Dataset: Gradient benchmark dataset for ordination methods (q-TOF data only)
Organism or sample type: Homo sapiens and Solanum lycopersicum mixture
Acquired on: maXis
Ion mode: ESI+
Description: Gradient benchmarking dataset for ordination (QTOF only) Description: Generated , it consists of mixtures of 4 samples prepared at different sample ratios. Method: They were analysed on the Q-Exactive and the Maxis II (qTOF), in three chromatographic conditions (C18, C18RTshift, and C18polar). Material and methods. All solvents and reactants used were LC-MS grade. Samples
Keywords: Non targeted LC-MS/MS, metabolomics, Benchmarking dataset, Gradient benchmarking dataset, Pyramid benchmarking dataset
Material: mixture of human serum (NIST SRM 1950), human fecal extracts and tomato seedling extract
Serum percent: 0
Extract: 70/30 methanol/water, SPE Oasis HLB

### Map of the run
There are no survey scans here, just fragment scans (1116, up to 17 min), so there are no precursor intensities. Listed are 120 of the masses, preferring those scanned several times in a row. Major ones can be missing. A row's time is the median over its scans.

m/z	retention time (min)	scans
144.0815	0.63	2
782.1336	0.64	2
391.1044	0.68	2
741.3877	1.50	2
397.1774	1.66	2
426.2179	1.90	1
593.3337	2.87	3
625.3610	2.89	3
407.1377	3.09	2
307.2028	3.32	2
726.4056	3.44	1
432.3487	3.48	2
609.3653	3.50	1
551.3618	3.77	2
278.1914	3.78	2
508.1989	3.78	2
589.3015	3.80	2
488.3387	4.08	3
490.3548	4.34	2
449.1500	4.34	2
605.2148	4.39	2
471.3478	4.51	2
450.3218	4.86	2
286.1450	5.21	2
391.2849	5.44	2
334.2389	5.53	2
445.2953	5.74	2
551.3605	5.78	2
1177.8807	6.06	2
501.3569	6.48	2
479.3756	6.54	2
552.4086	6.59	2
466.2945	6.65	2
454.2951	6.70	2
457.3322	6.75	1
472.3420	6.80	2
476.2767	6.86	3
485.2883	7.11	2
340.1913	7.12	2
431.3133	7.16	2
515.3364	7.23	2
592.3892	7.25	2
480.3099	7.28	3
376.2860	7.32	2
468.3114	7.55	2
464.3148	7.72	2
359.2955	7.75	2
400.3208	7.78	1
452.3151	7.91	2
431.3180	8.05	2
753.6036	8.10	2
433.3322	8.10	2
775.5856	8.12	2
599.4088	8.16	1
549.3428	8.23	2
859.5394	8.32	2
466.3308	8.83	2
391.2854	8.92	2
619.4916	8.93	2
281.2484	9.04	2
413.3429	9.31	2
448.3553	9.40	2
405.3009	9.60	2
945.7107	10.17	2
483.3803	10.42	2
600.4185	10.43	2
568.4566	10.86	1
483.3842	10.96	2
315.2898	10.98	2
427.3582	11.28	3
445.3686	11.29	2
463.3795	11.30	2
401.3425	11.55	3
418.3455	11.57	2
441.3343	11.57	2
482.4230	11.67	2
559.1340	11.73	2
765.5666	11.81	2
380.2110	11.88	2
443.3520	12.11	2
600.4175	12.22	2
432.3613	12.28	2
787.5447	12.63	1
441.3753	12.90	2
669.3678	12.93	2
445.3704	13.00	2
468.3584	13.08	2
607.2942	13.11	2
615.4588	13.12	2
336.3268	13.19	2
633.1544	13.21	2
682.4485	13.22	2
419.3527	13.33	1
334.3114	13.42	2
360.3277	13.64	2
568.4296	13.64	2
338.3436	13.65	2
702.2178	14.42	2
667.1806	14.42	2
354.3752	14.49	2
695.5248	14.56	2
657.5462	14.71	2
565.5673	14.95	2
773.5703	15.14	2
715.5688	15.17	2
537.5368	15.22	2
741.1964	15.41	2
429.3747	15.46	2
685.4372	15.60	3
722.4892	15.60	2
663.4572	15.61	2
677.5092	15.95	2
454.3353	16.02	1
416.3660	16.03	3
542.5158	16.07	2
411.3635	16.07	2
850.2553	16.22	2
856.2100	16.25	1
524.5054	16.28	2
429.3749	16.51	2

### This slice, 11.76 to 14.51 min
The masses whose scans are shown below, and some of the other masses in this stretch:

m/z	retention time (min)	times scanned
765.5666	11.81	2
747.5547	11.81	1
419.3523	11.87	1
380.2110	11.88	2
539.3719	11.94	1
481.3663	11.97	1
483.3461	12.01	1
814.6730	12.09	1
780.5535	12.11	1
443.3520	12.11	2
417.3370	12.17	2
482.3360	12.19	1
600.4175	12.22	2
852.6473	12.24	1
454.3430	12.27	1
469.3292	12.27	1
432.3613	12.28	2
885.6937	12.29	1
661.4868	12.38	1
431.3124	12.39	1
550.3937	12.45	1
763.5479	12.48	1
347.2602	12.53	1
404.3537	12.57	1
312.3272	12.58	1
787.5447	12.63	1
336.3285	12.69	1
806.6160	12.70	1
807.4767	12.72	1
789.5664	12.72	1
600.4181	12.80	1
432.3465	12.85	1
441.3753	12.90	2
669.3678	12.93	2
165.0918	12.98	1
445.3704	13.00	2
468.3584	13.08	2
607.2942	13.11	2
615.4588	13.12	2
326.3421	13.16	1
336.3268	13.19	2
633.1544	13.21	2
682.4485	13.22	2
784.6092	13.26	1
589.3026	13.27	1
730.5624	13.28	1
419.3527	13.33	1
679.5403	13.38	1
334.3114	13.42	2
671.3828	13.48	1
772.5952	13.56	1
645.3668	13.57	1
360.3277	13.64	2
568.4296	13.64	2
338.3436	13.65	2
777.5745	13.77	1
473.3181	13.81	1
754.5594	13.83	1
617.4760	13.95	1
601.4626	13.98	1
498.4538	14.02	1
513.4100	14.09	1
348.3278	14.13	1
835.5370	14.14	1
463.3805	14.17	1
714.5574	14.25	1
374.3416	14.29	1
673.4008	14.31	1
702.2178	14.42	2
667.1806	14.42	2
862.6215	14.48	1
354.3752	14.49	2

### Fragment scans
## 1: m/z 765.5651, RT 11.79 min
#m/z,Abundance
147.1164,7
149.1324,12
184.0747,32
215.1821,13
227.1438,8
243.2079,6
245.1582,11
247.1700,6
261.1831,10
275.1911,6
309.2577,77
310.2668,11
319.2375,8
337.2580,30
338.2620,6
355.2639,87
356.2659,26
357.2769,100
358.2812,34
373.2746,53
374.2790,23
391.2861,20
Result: Small ions: 149.1324 C11H17+, 147.1164 C11H15+. Formula: undetermined. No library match.

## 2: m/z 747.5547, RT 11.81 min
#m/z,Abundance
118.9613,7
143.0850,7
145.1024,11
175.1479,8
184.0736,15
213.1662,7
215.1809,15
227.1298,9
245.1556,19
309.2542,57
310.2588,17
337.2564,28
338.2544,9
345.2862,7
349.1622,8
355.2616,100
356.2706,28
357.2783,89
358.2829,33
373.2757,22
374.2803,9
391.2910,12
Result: Best ion formula, uncertain: C48H75O6+. Another ion of the same compound would help confirm this.

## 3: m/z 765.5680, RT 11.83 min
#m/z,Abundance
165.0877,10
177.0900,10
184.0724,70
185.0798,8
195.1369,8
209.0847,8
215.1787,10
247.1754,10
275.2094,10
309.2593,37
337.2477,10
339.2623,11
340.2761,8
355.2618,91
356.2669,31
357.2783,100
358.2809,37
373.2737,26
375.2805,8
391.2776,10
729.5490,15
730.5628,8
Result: Precursor loses 2 H2O to 729.5490. Formula: undetermined. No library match.

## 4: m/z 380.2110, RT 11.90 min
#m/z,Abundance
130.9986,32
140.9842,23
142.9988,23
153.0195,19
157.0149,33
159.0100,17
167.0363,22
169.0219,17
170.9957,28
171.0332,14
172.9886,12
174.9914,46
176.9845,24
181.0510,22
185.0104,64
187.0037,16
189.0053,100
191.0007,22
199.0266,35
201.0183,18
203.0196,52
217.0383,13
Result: Likely metal adduct ion.

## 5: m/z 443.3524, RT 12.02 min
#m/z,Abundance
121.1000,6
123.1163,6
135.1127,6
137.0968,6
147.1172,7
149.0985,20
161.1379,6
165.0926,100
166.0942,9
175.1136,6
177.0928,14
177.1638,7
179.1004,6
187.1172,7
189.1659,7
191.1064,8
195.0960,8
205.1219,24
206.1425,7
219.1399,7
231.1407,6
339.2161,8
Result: Best ion formula, uncertain: C29H47O3+.

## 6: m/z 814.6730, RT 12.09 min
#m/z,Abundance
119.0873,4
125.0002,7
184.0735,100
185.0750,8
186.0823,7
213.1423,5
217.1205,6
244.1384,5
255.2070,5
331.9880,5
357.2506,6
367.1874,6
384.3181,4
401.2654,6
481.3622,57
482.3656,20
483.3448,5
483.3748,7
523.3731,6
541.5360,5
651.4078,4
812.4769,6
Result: Formula only (level 4): ion C47H93NO7P+; adduct uncertain.
Peak assignments:
  541.5360 = C38H69O+
  483.3448 = C24H52O7P+
  401.2654 = C18H42O7P+
  367.1874 = C16H32O7P+
  184.0735 = C5H15NO4P+
  125.0002 = C2H6O4P+

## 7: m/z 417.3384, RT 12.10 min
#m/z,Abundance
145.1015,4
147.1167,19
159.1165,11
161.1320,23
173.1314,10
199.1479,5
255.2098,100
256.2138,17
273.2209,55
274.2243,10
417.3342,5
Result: Tentative: Tigogenin (C27H44O3, [M+H]+), CC1CCC2(OC1)OC1CC3C4CCC5CC(O)CCC5(C)C4CCC3(C)C1C2C, or a close isomer. Belongs to Lipids and lipid-like molecules / Prenol lipids.
Peak assignments:
  417.3342 = C27H45O3+ (precursor)
  273.2209 = C19H29O+
  255.2098 = C19H27+
  161.1320 = C12H17+
  159.1165 = C12H15+
  147.1167 = C11H15+
  145.1015 = C11H13+

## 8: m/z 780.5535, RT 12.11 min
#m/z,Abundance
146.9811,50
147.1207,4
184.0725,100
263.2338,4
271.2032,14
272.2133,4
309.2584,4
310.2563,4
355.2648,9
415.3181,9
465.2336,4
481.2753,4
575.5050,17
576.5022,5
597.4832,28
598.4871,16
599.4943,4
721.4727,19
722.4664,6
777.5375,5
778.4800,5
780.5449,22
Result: Best ion formula, uncertain: C42H80NNaO8P+. Likely class: Glycerophospholipids.
Peak assignments:
  780.5449 = C42H80NNaO8P+ (precursor)
  415.3181 = C25H44NaO3+
  355.2648 = C24H35O2+
  309.2584 = C23H33+
  271.2032 = C17H28NaO+
  263.2338 = C16H32NaO+
  146.9811 = C2H5NaO4P+

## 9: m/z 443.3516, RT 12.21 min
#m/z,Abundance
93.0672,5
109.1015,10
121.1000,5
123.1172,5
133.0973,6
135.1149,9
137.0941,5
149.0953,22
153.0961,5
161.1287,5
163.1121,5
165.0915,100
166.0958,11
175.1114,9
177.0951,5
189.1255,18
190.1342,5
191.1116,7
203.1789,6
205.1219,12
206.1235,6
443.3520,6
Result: The ion is C29H47O3+. Likely class: Prenol lipids.
Peak assignments:
  443.3520 = C29H47O3+ (precursor)
  205.1219 = C13H17O2+
  203.1789 = C15H23+
  175.1114 = C12H15O+
  165.0915 = C10H13O2+
  163.1121 = C11H15O+
  149.0953 = C10H13O+
  123.1172 = C9H15+
  109.1015 = C8H13+

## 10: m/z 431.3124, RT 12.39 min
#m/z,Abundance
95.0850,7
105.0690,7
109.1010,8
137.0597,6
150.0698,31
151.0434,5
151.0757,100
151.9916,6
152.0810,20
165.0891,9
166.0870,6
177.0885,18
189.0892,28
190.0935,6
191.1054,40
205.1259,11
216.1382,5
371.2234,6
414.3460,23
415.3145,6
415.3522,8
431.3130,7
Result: Small ions: 109.1010 C8H13+, 95.0850 C7H11+. Formula: undetermined. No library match.

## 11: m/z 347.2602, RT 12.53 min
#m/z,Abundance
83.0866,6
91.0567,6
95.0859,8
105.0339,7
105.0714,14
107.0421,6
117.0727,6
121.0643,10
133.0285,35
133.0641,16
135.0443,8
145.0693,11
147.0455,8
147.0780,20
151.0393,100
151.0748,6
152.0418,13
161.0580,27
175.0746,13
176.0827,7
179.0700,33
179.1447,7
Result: Tentatively Ginkgolic acid, CCCCCCC=CCCCCCCCc1cccc(O)c1C(=O)O or a related isomer (C22H34O3, [M+H]+).
Peak assignments:
  179.0700 = C10H11O3+
  175.0746 = C11H11O2+
  151.0748 = C9H11O2+
  151.0393 = C8H7O3+
  135.0443 = C8H7O2+
  133.0641 = C9H9O+
  133.0285 = C8H5O2+
  121.0643 = C8H9O+
  105.0339 = C7H5O+
  95.0859 = C7H11+
  83.0866 = C6H11+

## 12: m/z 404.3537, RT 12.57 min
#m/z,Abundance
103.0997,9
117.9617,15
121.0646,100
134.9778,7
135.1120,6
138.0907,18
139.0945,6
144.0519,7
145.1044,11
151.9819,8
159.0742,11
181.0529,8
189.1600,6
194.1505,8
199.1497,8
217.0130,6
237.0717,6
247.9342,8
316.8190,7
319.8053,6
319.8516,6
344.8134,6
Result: C26H46NO2+; most likely C26H45NO2 as [M+H]+. No structure assigned.
Structure candidates for C26H45NO2 [M+H]+, most likely first:
  N-[(4-methoxyphenyl)methyl]octadecanamide, CCCCCCCCCCCCCCCCCC(=O)NCc1ccc(OC)cc1, p=0.06
  C18 0 N-Acyl Tyramine, CCCCCCCCCCCCCCCCCC(=O)NCCc1ccc(O)cc1 (in silico), p=0.06
  CCCCCCCCCCCCCCCCCC(=O)NCCc1cccc(O)c1 (in silico), p=0.04
  not listed, p=0.84
Peak assignments:
  138.0907 = C8H12NO+
  121.0646 = C8H9O+

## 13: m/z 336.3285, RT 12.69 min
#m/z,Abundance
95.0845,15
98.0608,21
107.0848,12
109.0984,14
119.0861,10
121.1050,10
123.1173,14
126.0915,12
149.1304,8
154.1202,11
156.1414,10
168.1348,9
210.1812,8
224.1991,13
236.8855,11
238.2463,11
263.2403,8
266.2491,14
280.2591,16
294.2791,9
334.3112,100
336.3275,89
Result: Small ions: 123.1173 C9H15+, 119.0861 C9H11+, 107.0848 C8H11+, 98.0608 C5H8NO+. Ranked ion formulas (unconfirmed): C22H42NO+ 0.40. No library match.

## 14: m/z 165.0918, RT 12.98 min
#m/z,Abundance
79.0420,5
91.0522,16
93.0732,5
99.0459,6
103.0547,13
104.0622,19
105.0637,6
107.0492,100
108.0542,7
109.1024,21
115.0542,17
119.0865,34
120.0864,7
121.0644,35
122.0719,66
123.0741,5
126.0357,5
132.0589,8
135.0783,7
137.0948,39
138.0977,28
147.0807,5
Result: C10H13O2+; most likely C10H12O2 as [M+H]+. No structure assigned.
Peak assignments:
  147.0807 = C10H11O+
  122.0719 = C8H10O+•
  121.0644 = C8H9O+
  119.0865 = C9H11+
  115.0542 = C9H7+
  107.0492 = C7H7O+
  104.0622 = C8H8+•
  103.0547 = C8H7+

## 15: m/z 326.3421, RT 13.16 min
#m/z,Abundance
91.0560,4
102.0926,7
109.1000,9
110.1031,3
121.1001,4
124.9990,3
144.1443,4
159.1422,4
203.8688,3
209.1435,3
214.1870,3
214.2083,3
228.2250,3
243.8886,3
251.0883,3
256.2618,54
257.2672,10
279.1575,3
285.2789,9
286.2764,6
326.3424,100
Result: The ion is C21H44NO+.

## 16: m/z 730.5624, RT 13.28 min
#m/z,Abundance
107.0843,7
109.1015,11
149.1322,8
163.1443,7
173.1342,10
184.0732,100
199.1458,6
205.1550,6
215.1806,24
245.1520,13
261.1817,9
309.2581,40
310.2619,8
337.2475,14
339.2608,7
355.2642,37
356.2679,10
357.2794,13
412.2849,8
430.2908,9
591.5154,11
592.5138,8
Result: Small ions: 163.1443 C7H19N2O2+, 149.1322 C11H17+, 109.1015 C8H13+. Formula: undetermined. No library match.

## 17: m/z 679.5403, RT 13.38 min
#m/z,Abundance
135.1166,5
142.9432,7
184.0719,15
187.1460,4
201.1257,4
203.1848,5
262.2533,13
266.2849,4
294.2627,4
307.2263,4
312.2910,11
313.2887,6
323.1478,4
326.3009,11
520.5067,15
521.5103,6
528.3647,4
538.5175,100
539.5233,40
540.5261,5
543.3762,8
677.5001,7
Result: Best ion formula, uncertain: C36H76N2O7P+.
Peak assignments:
  538.5175 = C34H68NO3+
  520.5067 = C34H66NO2+
  313.2887 = C23H37+
  312.2910 = C19H38NO2+
  262.2533 = C18H32N+
  135.1166 = C10H15+

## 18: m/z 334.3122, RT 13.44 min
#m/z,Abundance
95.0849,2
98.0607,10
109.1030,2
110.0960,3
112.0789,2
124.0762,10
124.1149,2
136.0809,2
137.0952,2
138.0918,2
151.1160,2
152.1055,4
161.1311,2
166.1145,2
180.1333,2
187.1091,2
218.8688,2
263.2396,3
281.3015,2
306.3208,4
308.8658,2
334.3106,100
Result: Best ion formula, uncertain: C22H40NO+.

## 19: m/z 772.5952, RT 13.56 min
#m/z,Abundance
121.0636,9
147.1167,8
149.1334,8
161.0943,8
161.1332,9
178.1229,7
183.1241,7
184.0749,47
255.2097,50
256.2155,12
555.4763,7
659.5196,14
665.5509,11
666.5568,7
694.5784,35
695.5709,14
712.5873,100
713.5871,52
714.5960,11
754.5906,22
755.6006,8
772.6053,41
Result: Small ions: 161.1332 C12H17+, 149.1334 C11H17+, 147.1167 C11H15+. Formula: undetermined. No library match.

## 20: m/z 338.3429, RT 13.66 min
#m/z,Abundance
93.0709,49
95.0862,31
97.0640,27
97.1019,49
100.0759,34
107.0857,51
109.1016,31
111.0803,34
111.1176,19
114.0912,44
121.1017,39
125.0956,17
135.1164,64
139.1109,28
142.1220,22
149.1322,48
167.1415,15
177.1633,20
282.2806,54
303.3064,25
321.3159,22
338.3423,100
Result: The ion is C22H44NO+. Likely class: Fatty Acyls.
Peak assignments:
  338.3423 = C22H44NO+ (precursor)
  321.3159 = C22H41O+
  303.3064 = C22H39+
  282.2806 = C18H36NO+
  177.1633 = C13H21+
  149.1322 = C11H17+
  142.1220 = C8H16NO+
  135.1164 = C10H15+
  125.0956 = C8H13O+
  121.1017 = C9H13+
  114.0912 = C6H12NO+
  111.1176 = C8H15+
  111.0803 = C7H11O+
  109.1016 = C8H13+
  107.0857 = C8H11+
  100.0759 = C5H10NO+
  97.1019 = C7H13+
  97.0640 = C6H9O+
  95.0862 = C7H11+
  93.0709 = C7H9+

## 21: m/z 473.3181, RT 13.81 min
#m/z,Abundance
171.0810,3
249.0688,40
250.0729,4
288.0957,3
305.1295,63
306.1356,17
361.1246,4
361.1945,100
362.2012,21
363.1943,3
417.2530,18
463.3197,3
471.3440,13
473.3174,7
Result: C29H46O3P+; most likely C29H45O3P as [M+H]+. No structure assigned. Likely class: Benzene and substituted derivatives.
Structure candidates for C29H45O3P [M+H]+, most likely first:
  CC(C)(C)c1ccc(OP(C)(=O)Oc2ccc(C(C)(C)C)cc2C(C)(C)C)c(C(C)(C)C)c1, p=0.25
  bis(2,4-ditert-butylphenyl) methyl phosphite, COP(Oc1ccc(C(C)(C)C)cc1C(C)(C)C)Oc1ccc(C(C)(C)C)cc1C(C)(C)C, p=0.14
  Cc1cc(C(C)(C)C)c(OP(O)Oc2ccc(C(C)(C)C)cc2C(C)(C)C)c(C(C)(C)C)c1, p=0.11
  not listed, p=0.50
Peak assignments:
  473.3174 = C29H46O3P+ (precursor)
  362.2012 = C21H31O3P+•
  361.1945 = C21H30O3P+
  305.1295 = C17H22O3P+

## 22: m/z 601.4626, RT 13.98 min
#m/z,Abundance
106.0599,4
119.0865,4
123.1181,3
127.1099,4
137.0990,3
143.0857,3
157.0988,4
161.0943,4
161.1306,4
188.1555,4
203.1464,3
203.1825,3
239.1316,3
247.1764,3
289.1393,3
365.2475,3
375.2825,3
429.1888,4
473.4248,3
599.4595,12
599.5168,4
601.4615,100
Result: Small ions: 143.0857 C11H11+, 119.0865 C9H11+. Formula: undetermined. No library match.

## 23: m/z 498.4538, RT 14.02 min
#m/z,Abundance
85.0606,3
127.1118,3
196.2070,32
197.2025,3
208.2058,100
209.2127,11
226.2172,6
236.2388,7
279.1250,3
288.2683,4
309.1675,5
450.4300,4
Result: The ion is C30H60NO4+.
Peak assignments:
  236.2388 = C16H30N+
  226.2172 = C14H28NO+
  208.2058 = C14H26N+
  196.2070 = C13H26N+

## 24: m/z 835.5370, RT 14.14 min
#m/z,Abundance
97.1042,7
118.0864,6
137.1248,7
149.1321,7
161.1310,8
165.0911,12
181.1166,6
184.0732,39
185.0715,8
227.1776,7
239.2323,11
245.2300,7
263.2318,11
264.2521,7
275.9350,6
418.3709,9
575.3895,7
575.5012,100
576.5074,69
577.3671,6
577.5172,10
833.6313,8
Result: Small ions: 149.1321 C11H17+, 118.0864 C5H12NO2+. Formula: undetermined. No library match.

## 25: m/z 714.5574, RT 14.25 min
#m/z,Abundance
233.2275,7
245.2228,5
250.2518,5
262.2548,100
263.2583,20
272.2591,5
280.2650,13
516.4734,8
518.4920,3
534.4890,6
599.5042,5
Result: C40H76NO9+; most likely C40H75NO9 as [M+H]+. No structure assigned. Likely class: Sphingolipids.
Peak assignments:
  599.5042 = C39H67O4+
  534.4890 = C34H64NO3+
  280.2650 = C18H34NO+
  272.2591 = C16H34NO2+
  262.2548 = C18H32N+
  250.2518 = C17H32N+
  233.2275 = C17H29+

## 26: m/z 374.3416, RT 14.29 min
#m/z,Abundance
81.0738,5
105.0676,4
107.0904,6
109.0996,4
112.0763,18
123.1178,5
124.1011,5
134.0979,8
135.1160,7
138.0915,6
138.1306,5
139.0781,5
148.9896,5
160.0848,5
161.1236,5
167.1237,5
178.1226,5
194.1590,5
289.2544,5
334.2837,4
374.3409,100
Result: Small ions: 123.1178 C9H15+, 112.0763 C6H10NO+. Formula: undetermined. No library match.

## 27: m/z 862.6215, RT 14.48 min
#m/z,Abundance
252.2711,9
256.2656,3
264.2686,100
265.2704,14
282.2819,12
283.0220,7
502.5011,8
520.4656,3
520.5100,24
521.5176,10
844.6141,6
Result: Hex2Cer 18:1;O2/16:0, C46H87NO13, [M+H]+ (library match). Double-bond positions are not determined.
Peak assignments:
  844.6141 = C46H86NO12+
  520.5100 = C34H66NO2+
  502.5011 = C34H64NO+
  264.2686 = C18H34N+

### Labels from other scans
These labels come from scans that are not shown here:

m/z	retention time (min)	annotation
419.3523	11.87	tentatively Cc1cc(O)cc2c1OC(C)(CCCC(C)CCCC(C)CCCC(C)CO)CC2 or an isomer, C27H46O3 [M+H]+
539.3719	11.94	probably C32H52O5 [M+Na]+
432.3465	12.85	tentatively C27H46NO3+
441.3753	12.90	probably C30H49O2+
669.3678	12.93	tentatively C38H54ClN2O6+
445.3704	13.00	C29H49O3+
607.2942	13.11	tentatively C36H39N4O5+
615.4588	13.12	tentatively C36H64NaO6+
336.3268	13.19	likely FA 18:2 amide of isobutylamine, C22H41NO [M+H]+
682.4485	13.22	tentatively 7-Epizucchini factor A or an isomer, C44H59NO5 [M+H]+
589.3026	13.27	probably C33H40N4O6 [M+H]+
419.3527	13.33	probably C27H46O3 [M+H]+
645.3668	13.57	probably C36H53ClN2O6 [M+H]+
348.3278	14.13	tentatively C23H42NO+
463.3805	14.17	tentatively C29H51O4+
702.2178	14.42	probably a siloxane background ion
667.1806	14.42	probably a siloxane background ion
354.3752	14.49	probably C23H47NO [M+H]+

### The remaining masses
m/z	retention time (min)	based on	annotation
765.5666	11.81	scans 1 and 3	unknown
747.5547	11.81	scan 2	tentatively C48H75O6+
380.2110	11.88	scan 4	probably a metal adduct ion
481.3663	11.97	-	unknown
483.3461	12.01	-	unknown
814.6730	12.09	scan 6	C47H93NO7P+
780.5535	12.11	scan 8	tentatively C42H80NNaO8P+
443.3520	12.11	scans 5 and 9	tentatively C29H47O3+
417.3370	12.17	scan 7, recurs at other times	tentatively Tigogenin or an isomer, C27H44O3 [M+H]+ (perhaps background, or a peak's tail)
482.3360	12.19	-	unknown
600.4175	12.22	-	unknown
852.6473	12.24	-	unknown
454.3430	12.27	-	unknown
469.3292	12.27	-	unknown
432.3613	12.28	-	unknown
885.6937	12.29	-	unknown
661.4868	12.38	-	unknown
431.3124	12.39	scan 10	unknown
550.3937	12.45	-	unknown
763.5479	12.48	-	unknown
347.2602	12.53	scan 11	tentatively Ginkgolic acid or an isomer, C22H34O3 [M+H]+
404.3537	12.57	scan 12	probably C26H45NO2 [M+H]+
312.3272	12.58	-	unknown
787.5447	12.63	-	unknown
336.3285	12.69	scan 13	unknown
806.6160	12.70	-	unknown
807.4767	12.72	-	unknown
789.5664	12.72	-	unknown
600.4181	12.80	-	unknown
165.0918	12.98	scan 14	probably C10H12O2 [M+H]+
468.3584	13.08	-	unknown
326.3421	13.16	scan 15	probably C21H44NO+
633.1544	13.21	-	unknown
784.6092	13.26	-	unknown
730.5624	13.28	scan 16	unknown
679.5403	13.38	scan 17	tentatively C36H76N2O7P+
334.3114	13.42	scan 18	tentatively C22H40NO+
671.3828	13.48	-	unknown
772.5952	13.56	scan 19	unknown
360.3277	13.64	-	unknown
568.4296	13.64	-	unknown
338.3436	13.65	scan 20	C22H44NO+
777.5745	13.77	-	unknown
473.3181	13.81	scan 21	probably C29H45O3P [M+H]+
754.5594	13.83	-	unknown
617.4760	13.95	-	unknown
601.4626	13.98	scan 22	unknown
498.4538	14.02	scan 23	C30H60NO4+
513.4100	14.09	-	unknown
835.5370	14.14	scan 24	unknown
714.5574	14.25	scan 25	probably C40H75NO9 [M+H]+
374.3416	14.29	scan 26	unknown
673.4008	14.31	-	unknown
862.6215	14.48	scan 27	putatively Hex2Cer 18:1;O2/16:0, C46H87NO13 [M+H]+